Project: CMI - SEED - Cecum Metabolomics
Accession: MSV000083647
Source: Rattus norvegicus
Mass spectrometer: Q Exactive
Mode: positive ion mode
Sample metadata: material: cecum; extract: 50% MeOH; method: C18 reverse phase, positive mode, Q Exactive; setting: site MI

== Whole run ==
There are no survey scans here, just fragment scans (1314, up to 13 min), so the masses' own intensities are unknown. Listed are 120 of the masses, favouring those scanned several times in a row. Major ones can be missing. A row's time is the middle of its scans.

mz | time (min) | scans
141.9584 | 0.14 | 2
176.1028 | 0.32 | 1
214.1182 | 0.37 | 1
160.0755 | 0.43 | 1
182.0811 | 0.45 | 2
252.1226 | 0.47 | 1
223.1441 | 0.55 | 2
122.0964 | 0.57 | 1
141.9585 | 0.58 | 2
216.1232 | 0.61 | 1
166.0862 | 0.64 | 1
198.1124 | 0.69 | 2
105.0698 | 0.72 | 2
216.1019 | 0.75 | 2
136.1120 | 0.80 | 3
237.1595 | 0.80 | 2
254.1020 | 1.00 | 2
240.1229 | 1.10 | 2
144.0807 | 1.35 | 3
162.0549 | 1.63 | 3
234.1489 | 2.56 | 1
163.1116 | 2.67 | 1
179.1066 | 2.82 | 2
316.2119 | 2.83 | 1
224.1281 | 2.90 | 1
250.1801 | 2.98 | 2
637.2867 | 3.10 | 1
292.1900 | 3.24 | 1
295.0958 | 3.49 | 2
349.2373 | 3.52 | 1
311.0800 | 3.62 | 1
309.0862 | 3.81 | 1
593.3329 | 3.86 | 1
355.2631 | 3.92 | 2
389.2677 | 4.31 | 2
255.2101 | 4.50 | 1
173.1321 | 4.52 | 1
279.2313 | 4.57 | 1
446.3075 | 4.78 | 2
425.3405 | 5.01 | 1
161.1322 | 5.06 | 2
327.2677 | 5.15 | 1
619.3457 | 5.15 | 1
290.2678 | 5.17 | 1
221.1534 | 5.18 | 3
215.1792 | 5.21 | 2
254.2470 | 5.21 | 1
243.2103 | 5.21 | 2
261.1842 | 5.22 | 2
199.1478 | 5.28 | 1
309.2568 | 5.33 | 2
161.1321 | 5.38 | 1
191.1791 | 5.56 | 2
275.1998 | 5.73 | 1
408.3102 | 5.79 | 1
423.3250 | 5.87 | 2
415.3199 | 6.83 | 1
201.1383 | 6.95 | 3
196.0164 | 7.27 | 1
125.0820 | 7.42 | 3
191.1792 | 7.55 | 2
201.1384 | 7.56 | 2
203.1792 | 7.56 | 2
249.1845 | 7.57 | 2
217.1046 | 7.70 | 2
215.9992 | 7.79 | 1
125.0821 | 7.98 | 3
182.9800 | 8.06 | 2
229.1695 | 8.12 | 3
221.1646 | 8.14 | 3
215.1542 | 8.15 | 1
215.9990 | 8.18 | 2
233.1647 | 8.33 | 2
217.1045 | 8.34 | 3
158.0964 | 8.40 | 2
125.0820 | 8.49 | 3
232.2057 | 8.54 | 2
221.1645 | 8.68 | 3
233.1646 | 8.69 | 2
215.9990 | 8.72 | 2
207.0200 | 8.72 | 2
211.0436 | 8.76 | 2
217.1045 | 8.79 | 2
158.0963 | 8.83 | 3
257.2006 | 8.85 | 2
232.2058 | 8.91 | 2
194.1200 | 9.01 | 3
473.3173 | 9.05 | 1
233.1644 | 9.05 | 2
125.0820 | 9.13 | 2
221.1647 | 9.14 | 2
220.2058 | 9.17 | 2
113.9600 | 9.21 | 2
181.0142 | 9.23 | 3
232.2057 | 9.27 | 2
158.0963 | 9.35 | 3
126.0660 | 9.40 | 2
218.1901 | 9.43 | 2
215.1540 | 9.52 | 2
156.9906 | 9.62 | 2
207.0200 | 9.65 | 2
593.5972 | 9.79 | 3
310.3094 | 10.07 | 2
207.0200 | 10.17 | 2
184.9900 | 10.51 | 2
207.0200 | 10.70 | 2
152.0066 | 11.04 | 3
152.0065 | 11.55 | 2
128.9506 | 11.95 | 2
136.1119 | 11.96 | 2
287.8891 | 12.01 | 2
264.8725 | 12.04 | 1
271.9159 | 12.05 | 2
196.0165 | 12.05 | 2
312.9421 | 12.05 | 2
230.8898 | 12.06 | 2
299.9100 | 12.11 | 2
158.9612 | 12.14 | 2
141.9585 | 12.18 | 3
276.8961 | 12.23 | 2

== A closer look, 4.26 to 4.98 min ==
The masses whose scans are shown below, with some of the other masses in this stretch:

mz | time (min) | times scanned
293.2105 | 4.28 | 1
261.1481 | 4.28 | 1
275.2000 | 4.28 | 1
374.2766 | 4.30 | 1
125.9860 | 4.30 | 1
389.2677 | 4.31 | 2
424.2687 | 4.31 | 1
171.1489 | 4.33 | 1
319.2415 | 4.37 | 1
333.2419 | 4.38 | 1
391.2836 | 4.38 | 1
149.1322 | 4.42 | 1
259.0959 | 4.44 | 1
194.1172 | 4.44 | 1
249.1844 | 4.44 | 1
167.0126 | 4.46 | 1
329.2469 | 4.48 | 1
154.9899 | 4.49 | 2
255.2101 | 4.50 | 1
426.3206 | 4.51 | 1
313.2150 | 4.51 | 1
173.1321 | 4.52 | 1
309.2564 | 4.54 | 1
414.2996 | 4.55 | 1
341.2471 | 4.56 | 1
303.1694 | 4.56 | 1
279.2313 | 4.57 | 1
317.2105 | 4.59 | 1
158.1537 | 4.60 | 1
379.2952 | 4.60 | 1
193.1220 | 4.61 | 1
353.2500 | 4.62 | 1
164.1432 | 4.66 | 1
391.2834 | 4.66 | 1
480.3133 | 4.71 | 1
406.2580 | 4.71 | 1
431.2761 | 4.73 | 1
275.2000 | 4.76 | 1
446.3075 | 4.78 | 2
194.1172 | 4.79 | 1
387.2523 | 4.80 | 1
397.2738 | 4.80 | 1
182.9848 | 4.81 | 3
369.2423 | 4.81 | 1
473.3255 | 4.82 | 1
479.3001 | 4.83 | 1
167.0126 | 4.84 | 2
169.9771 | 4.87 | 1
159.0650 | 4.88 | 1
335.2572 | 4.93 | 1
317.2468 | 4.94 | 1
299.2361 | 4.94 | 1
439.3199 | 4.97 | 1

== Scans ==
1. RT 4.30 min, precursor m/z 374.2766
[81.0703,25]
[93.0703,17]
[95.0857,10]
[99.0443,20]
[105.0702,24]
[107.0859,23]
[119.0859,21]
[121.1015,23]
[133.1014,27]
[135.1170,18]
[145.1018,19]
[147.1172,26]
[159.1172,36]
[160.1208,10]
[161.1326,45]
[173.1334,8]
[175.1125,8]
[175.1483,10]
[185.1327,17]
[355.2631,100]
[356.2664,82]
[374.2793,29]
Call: The ion is C24H37O3+. Estimated probability 0.98. Likely class: Steroids and steroid derivatives. What was isolated is the M+1 isotope of that ion.

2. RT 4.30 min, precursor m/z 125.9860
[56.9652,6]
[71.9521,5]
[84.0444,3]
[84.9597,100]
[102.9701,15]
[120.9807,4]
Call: Reads as calcium adduct ion (CaC3H4NO2+). Estimated probability 0.65.

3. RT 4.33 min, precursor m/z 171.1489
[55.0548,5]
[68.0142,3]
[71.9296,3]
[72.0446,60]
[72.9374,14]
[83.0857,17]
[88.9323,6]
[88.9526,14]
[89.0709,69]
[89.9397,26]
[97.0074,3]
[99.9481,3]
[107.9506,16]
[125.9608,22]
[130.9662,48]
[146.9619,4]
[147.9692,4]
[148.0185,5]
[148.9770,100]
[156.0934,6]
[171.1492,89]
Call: Best ion formula, uncertain: C9H19N2O+.

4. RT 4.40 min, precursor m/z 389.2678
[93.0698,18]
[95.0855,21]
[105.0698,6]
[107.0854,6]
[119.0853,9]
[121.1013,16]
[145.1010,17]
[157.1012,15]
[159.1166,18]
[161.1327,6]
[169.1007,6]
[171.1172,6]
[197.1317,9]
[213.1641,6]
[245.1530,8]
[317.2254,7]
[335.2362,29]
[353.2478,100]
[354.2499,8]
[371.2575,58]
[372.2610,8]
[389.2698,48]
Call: Ion C24H37O4+, likely [M+H-2H2O]+ of C24H40O6; structure open. Estimated probability 0.82. Likely class: Steroids and steroid derivatives.
Annotated peaks: m/z 389.2698 C24H37O4+ precursor | m/z 371.2575 C24H35O3+ (loss of H2O) | m/z 353.2478 C24H33O2+ (loss of 2 H2O) | m/z 335.2362 C24H31O+ (loss of 3 H2O) | m/z 317.2254 C24H29+ | m/z 245.1530 C16H21O2+ | m/z 213.1641 C16H21+ | m/z 197.1317 C15H17+ | m/z 171.1172 C13H15+ | m/z 169.1007 C13H13+ | m/z 161.1327 C12H17+ | m/z 159.1166 C12H15+ | m/z 157.1012 C12H13+ | m/z 145.1010 C11H13+ | m/z 121.1013 C9H13+ | m/z 119.0853 C9H11+ | m/z 107.0854 C8H11+ | m/z 105.0698 C8H9+ | m/z 95.0855 C7H11+ | m/z 93.0698 C7H9+
Chance of each structure: 3beta,7alpha,12alpha-Trihydroxychol-5-en-24-oic Acid, CC(CCC(=O)O)C1CCC2C3C(O)C=C4CC(O)CCC4(C)C3CC(O)C12C as [M+H-H2O]+: 11% | CC(CCC(=O)O)C1CCC2C3C(O)C(O)C4CC(O)CCC4(C)C3CC(O)C12C as [M+H-2H2O]+: 5% | CC(CCC(=O)O)C1CCC2C3C(=O)C(O)C4CC(O)CCC4(C)C3CCC12C as [M+H-H2O]+: 4% | something else: 80%

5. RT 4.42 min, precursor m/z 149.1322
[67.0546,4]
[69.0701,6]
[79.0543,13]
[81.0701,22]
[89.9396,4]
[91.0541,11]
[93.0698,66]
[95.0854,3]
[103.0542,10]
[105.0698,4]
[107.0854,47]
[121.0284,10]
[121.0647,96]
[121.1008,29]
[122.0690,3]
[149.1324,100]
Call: Ion C11H17+, likely [M+H-H2O]+ of C11H18O; structure open. This scan alone may not settle the call. Estimated probability 0.90.
Annotated peaks: m/z 149.1324 C11H17+ precursor | m/z 121.1008 C9H13+ (loss of C2H4) | m/z 107.0854 C8H11+ (loss of C3H6) | m/z 93.0698 C7H9+ (loss of C4H8) | m/z 91.0541 C7H7+ (loss of C4H10) | m/z 81.0701 C6H9+ (loss of C5H8) | m/z 79.0543 C6H7+ (loss of C5H10) | m/z 69.0701 C5H9+ (loss of C6H8)
Chance of each structure for C11H18O [M+H-H2O]+: Nopol, CC1(C)C2CC=C(CCO)C1C2: 15% | 1-[(1E,3E)-penta-1,3-dienyl]cyclohexan-1-ol, CC=CC=CC1(O)CCCCC1: 5% | C=CC(C)=CCCC(C)(O)C=C (in silico): 5% | tricyclo[4.3.1.12,5]undecan-1-ol, OC12CCCC(C1)C1CCC2C1: 4% | something else: 71%

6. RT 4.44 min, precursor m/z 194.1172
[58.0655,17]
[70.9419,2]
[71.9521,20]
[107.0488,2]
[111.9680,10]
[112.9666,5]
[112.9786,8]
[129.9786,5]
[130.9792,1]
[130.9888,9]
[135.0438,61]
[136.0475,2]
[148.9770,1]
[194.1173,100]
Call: Ion C11H16NO2+, likely [M]+ of C11H16NO2; structure open. Estimated probability 0.81.
Annotated peaks: m/z 194.1173 C11H16NO2+ precursor | m/z 135.0438 C8H7O2+ (loss of C3H9N) | m/z 58.0655 C3H8N+
Chance of each structure for C11H16NO2 [M]+: (4-carboxyphenyl)methyl-trimethylazanium, C[N+](C)(C)Cc1ccc(C(=O)O)cc1: 48% | (3-carboxyphenyl)methyl-trimethylazanium, C[N+](C)(C)Cc1cccc(C(=O)O)c1: 3% | something else: 49%

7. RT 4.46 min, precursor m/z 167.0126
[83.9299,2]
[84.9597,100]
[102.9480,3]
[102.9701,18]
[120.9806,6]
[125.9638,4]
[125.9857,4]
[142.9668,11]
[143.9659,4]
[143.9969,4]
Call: Likely inorganic or metal-containing ion. Estimated probability 0.80.

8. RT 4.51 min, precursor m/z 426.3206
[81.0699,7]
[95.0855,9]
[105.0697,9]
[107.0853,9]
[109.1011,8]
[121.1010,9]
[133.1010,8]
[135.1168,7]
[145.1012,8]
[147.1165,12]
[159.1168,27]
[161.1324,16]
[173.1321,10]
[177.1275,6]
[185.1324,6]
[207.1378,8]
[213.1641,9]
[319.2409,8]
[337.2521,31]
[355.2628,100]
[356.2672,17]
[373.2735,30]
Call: [M+NH4]+ of C24H40O5, probably Muricholic acid, CC(CCC(=O)O)C1CCC2C3C(O)C(O)C4CC(O)CCC4(C)C3CCC12C. Estimated probability 0.73. Likely class: Steroids and steroid derivatives.
Annotated peaks: m/z 373.2735 C24H37O3+ (loss of 2 H2O + NH3) | m/z 355.2628 C24H35O2+ | m/z 337.2521 C24H33O+ | m/z 213.1641 C16H21+ | m/z 207.1378 C13H19O2+ | m/z 185.1324 C14H17+ | m/z 177.1275 C12H17O+ | m/z 173.1321 C13H17+ | m/z 161.1324 C12H17+ | m/z 159.1168 C12H15+ | m/z 147.1165 C11H15+ | m/z 145.1012 C11H13+ | m/z 135.1168 C10H15+ | m/z 133.1010 C10H13+ | m/z 121.1010 C9H13+ | m/z 109.1011 C8H13+ | m/z 107.0853 C8H11+ | m/z 105.0697 C8H9+ | m/z 95.0855 C7H11+ | m/z 81.0699 C6H9+
Chance of each structure for C24H40O5 [M+NH4]+: Muricholic acid, CC(CCC(=O)O)C1CCC2C3C(O)C(O)C4CC(O)CCC4(C)C3CCC12C: 73% | CC(CCC(=O)O)C1CCC2C3C(O)CC4CC(O)CCC4(C)C3C(O)CC12C: 5% | something else: 22%

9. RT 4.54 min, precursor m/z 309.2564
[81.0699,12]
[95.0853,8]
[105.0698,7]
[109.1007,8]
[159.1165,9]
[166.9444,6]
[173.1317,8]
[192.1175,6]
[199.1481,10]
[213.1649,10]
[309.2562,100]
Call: Best ion formula, uncertain: C23H33+. May be an in-source fragment. Estimated probability 0.88.
Annotated peaks: m/z 309.2562 C23H33+ precursor | m/z 199.1481 C15H19+ | m/z 173.1317 C13H17+ | m/z 159.1165 C12H15+ | m/z 109.1007 C8H13+ | m/z 105.0698 C8H9+ | m/z 95.0853 C7H11+ | m/z 81.0699 C6H9+

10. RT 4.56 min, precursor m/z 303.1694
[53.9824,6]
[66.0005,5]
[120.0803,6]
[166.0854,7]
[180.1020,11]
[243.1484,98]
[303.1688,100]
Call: [M+H]+ of C17H22N2O3; a weak lead is CCC1=C(C)C(=O)NC1=Cc1[nH]c(C)c(CCC(=O)O)c1C or something close to it. Estimated probability 0.51. Likely class: Tetrapyrroles and derivatives.
Annotated peaks: m/z 303.1688 C17H23N2O3+ precursor | m/z 243.1484 C15H19N2O+ (loss of C2H4O2) | m/z 180.1020 C10H14NO2+ | m/z 166.0854 C9H12NO2+ | m/z 120.0803 C8H10N+
Chance of each structure for C17H22N2O3 [M+H]+: CCC1=C(C)C(=O)NC1=Cc1[nH]c(C)c(CCC(=O)O)c1C: 29% | CCC1=C(CC)C(=Cc2[nH]cc(CCC(=O)O)c2C)NC1=O: 5% | CCC1=C(C)C(=O)NC1=Cc1cc(C)c(CCCC(=O)O)[nH]1: 4% | something else: 62%

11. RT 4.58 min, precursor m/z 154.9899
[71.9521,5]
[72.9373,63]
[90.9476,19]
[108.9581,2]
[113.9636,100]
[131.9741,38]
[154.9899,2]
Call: Likely inorganic or metal-containing ion. Estimated probability 0.80.

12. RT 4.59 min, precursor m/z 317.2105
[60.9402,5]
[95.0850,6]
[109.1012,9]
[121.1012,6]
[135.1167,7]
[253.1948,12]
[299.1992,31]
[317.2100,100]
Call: Ion C20H29O3+, likely [M+H]+ of C20H28O3; structure open. Estimated probability 0.73.
Annotated peaks: m/z 317.2100 C20H29O3+ precursor | m/z 299.1992 C20H27O2+ (loss of H2O) | m/z 253.1948 C19H25+ (loss of CH2O2 + H2O) | m/z 135.1167 C10H15+ | m/z 121.1012 C9H13+ | m/z 109.1012 C8H13+ | m/z 95.0850 C7H11+

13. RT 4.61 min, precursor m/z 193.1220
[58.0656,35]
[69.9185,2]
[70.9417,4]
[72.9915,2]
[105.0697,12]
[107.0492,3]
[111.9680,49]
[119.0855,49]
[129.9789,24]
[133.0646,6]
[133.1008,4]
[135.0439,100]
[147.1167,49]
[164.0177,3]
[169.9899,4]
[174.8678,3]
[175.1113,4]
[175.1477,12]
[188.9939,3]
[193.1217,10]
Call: Ion C12H17O2+, likely [M+H]+ of C12H16O2; structure open. Estimated probability 0.89.
Annotated peaks: m/z 193.1217 C12H17O2+ precursor | m/z 147.1167 C11H15+ (loss of CH2O2) | m/z 135.0439 C8H7O2+ (loss of C4H10) | m/z 133.1008 C10H13+ (loss of C2H4O2) | m/z 133.0646 C9H9O+ (loss of C3H8O) | m/z 119.0855 C9H11+ (loss of C3H6O2) | m/z 105.0697 C8H9+ (loss of C4H8O2)
Chance of each structure for C12H16O2 [M+H]+: Senkyunolide A, CCCCC1OC(=O)C2=C1CCC=C2: 37% | 5-methyl-2-oxatricyclo[6.3.1.04,12]dodec-7-en-3-one, CC1CC=C2CCCC3OC(=O)C1C23: 8% | CCC1(C)C2OC(=O)C3C=CCCC321: 3% | something else: 52%

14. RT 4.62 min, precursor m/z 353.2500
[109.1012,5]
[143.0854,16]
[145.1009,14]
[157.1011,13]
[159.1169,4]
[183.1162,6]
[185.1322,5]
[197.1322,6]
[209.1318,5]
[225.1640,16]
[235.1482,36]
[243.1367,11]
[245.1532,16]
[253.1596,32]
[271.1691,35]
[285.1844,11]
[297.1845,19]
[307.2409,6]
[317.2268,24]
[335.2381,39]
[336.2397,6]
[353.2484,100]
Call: Small ions: 145.1009 C11H13+, 143.0854 C11H11+, 109.1012 C8H13+.

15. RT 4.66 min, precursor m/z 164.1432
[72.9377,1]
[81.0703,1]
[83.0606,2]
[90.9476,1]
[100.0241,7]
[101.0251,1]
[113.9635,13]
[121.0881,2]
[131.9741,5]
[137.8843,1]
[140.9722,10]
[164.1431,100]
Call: Best ion formula, uncertain: C11H18N+. This ion alone may not settle the call.

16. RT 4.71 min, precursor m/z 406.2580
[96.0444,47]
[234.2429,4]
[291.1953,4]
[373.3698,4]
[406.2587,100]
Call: Best ion formula, uncertain: C23H36NO5+. Estimated probability 0.59.
Annotated peaks: m/z 406.2587 C23H36NO5+ precursor | m/z 291.1953 C18H27O3+ | m/z 96.0444 C5H6NO+

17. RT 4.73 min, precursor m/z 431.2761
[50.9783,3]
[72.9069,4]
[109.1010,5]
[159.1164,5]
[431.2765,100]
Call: Ion C24H40NaO5+, likely [M+Na]+ of C24H40O5; structure open. Estimated probability 0.80. Likely class: Steroids and steroid derivatives. This scan alone may not settle the call.
Annotated peaks: m/z 431.2765 C24H40NaO5+ precursor | m/z 159.1164 C12H15+ | m/z 109.1010 C8H13+
Chance of each structure for C24H40O5 [M+Na]+: cholic acid, CC(CCC(=O)O)C1CCC2C3C(O)CC4CC(O)CCC4(C)C3CC(O)C12C: 18% | CC(C(=O)OCCO)C1CCC2C3C(O)CC4CC(O)CCC4(C)C3CCC12C: 4% | 3alpha,11beta,12beta-Trihydroxy-5beta-cholan-24-oic Acid, CC(CCC(=O)O)C1CCC2C3CCC4CC(O)CCC4(C)C3C(O)C(O)C12C: 3% | 6a,12a-Dihydroxylithocholic acid, CC(CCC(=O)O)C1CCC2C3CC(O)C4CC(O)CCC4(C)C3CC(O)C12C: 3% | 1,3,12-Trihydroxycholan-24-oic acid, CC(CCC(=O)O)C1CCC2C3CCC4CC(O)CC(O)C4(C)C3CC(O)C12C: 3% | something else: 69%

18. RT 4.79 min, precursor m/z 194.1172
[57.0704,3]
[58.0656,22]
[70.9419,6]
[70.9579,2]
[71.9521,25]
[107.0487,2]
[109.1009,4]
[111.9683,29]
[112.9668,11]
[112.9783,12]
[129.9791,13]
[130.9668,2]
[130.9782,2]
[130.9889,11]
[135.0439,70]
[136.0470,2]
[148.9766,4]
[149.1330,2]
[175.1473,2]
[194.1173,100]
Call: Ion C11H16NO2+, likely [M]+ of C11H16NO2; structure open.

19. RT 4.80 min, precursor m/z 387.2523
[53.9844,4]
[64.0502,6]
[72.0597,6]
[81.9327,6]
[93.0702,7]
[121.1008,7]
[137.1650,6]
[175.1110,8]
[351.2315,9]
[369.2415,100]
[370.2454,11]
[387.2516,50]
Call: Ion C24H35O4+, likely [M+H]+ of C24H34O4; structure open. Estimated probability 0.81. Likely class: Steroids and steroid derivatives.
Annotated peaks: m/z 387.2516 C24H35O4+ precursor | m/z 369.2415 C24H33O3+ (loss of H2O) | m/z 351.2315 C24H31O2+ (loss of 2 H2O) | m/z 175.1110 C12H15O+ | m/z 121.1008 C9H13+ | m/z 93.0702 C7H9+
Chance of each structure for C24H34O4 [M+H]+: CC(C=CC(=O)O)C1CCC2C3C(=O)C=C4CC(O)CCC4(C)C3CCC12C (in silico): 14% | 12alpha-hydroxy-3-oxochola-4,6-dien-24-oate, CC(CCC(=O)O)C1CCC2C3C=CC4=CC(=O)CCC4(C)C3CC(O)C12C: 10% | something else: 76%

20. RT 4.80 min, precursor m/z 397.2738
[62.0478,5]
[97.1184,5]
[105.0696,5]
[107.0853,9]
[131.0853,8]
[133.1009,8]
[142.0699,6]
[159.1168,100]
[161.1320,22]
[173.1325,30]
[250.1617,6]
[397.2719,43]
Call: Best ion formula, uncertain: C26H37O3+. Estimated probability 0.53.
Annotated peaks: m/z 397.2719 C26H37O3+ precursor | m/z 173.1325 C13H17+ | m/z 161.1320 C12H17+ | m/z 159.1168 C12H15+ | m/z 133.1009 C10H13+ | m/z 131.0853 C10H11+ | m/z 107.0853 C8H11+ | m/z 105.0696 C8H9+

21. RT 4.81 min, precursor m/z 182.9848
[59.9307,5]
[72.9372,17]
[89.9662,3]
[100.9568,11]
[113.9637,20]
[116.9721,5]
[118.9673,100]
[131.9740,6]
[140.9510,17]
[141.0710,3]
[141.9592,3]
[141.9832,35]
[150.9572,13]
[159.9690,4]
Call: Likely inorganic or metal-containing ion. Estimated probability 0.80.

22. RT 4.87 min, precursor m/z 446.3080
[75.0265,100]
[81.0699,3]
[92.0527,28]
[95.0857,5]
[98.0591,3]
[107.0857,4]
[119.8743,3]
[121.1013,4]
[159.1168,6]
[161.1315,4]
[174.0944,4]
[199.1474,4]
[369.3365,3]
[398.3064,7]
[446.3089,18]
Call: Best ion formula, uncertain: C27H44NO2S+. Estimated probability 0.51.
Annotated peaks: m/z 446.3089 C27H44NO2S+ precursor | m/z 398.3064 C26H40NO2+ (loss of CH4S) | m/z 199.1474 C15H19+ | m/z 174.0944 C8H16NOS+ | m/z 161.1315 C12H17+ | m/z 159.1168 C12H15+ | m/z 95.0857 C7H11+ | m/z 92.0527 C3H10NS+ | m/z 75.0265 C3H7S+
Chance of each structure for C27H45NO3S [M+H-H2O]+: CSCCNC(=O)CCC(C)C1CCC2C3C(=O)CC4CC(O)CCC4(C)C3CCC12C (in silico): 14% | something else: 86%

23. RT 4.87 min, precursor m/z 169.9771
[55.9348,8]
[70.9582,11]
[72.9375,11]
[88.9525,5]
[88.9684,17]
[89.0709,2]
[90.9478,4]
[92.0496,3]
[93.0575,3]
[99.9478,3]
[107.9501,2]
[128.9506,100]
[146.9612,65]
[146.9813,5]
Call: Likely inorganic or metal-containing ion. Estimated probability 0.80.

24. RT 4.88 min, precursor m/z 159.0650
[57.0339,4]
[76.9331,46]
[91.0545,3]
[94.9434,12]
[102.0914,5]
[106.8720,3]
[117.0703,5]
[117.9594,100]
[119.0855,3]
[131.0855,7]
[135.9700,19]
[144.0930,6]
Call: Likely inorganic or metal-containing ion. Estimated probability 0.80.

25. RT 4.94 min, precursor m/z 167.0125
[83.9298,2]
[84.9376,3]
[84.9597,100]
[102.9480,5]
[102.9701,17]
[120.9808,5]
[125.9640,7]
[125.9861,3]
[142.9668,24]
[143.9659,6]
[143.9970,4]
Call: Likely inorganic or metal-containing ion. Estimated probability 0.80.

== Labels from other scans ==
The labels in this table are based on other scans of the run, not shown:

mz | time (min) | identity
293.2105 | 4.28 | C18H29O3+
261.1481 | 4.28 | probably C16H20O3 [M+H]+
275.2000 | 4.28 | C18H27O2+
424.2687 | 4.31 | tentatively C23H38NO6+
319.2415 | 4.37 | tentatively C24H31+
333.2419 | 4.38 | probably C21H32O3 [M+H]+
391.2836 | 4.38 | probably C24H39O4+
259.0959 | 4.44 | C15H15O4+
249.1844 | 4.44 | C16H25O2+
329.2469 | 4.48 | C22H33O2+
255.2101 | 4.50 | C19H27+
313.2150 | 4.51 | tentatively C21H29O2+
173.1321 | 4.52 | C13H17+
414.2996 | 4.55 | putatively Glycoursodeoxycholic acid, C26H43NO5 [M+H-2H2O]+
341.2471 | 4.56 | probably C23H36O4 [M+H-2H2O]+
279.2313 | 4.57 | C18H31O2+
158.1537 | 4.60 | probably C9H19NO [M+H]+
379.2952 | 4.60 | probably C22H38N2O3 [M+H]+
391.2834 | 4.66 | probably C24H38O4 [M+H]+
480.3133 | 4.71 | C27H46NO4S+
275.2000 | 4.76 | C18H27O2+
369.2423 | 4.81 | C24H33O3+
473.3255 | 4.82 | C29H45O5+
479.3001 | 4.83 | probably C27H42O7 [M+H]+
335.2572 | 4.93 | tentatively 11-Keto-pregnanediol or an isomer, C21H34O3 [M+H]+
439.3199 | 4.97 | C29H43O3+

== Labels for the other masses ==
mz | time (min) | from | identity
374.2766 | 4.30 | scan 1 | perhaps an isotope peak of C24H37O3+
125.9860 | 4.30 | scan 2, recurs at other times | probably a calcium adduct ion (perhaps background, or a peak's tail)
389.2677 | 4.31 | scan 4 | probably C24H40O6 [M+H-2H2O]+
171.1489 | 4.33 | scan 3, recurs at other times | tentatively C9H19N2O+ (perhaps background, or a peak's tail)
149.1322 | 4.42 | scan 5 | probably C11H18O [M+H-H2O]+
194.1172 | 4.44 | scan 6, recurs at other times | probably C11H16NO2 [M]+ (perhaps background, or a peak's tail)
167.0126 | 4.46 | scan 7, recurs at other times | probably an inorganic or metal-containing ion (perhaps background, or a peak's tail)
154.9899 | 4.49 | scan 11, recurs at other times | probably an inorganic or metal-containing ion (perhaps background, or a peak's tail)
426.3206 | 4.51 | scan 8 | likely Muricholic acid, C24H40O5 [M+NH4]+
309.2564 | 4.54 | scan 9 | tentatively C23H33+
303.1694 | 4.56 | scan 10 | tentatively CCC1=C(C)C(=O)NC1=Cc1[nH]c(C)c(CCC(=O)O)c1C or an isomer, C17H22N2O3 [M+H]+
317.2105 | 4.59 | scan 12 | probably C20H28O3 [M+H]+
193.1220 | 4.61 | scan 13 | probably C12H16O2 [M+H]+
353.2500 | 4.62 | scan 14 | unlabelled
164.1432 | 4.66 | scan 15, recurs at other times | tentatively C11H18N+ (perhaps background, or a peak's tail)
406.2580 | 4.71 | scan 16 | tentatively C23H36NO5+
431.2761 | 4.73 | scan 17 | probably C24H40O5 [M+Na]+
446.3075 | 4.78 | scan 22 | tentatively C27H44NO2S+
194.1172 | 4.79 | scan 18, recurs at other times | probably C11H16NO2 [M]+ (perhaps background, or a peak's tail)
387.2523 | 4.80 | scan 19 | probably C24H34O4 [M+H]+
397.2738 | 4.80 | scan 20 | tentatively C26H37O3+
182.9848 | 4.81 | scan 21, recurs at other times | probably an inorganic or metal-containing ion (perhaps background, or a peak's tail)
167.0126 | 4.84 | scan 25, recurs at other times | probably an inorganic or metal-containing ion (perhaps background, or a peak's tail)
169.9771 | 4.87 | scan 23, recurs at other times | probably an inorganic or metal-containing ion (perhaps background, or a peak's tail)
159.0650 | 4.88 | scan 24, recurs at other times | probably an inorganic or metal-containing ion (perhaps background, or a peak's tail)
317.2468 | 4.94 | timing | probably [M+H-H2O]+ of the molecule that gives 335.2572 (tentatively 11-Keto-pregnanediol or an isomer)
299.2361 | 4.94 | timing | probably [M+H-2H2O]+ of the molecule that gives 335.2572 (tentatively 11-Keto-pregnanediol or an isomer)

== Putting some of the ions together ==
- At 4.93 min, 3 masses probably come from one molecule, tentatively 11-Keto-pregnanediol or an isomer (C21H34O3): 335.2572 [M+H]+, 317.2468 [M+H-H2O]+ and 299.2361 [M+H-2H2O]+.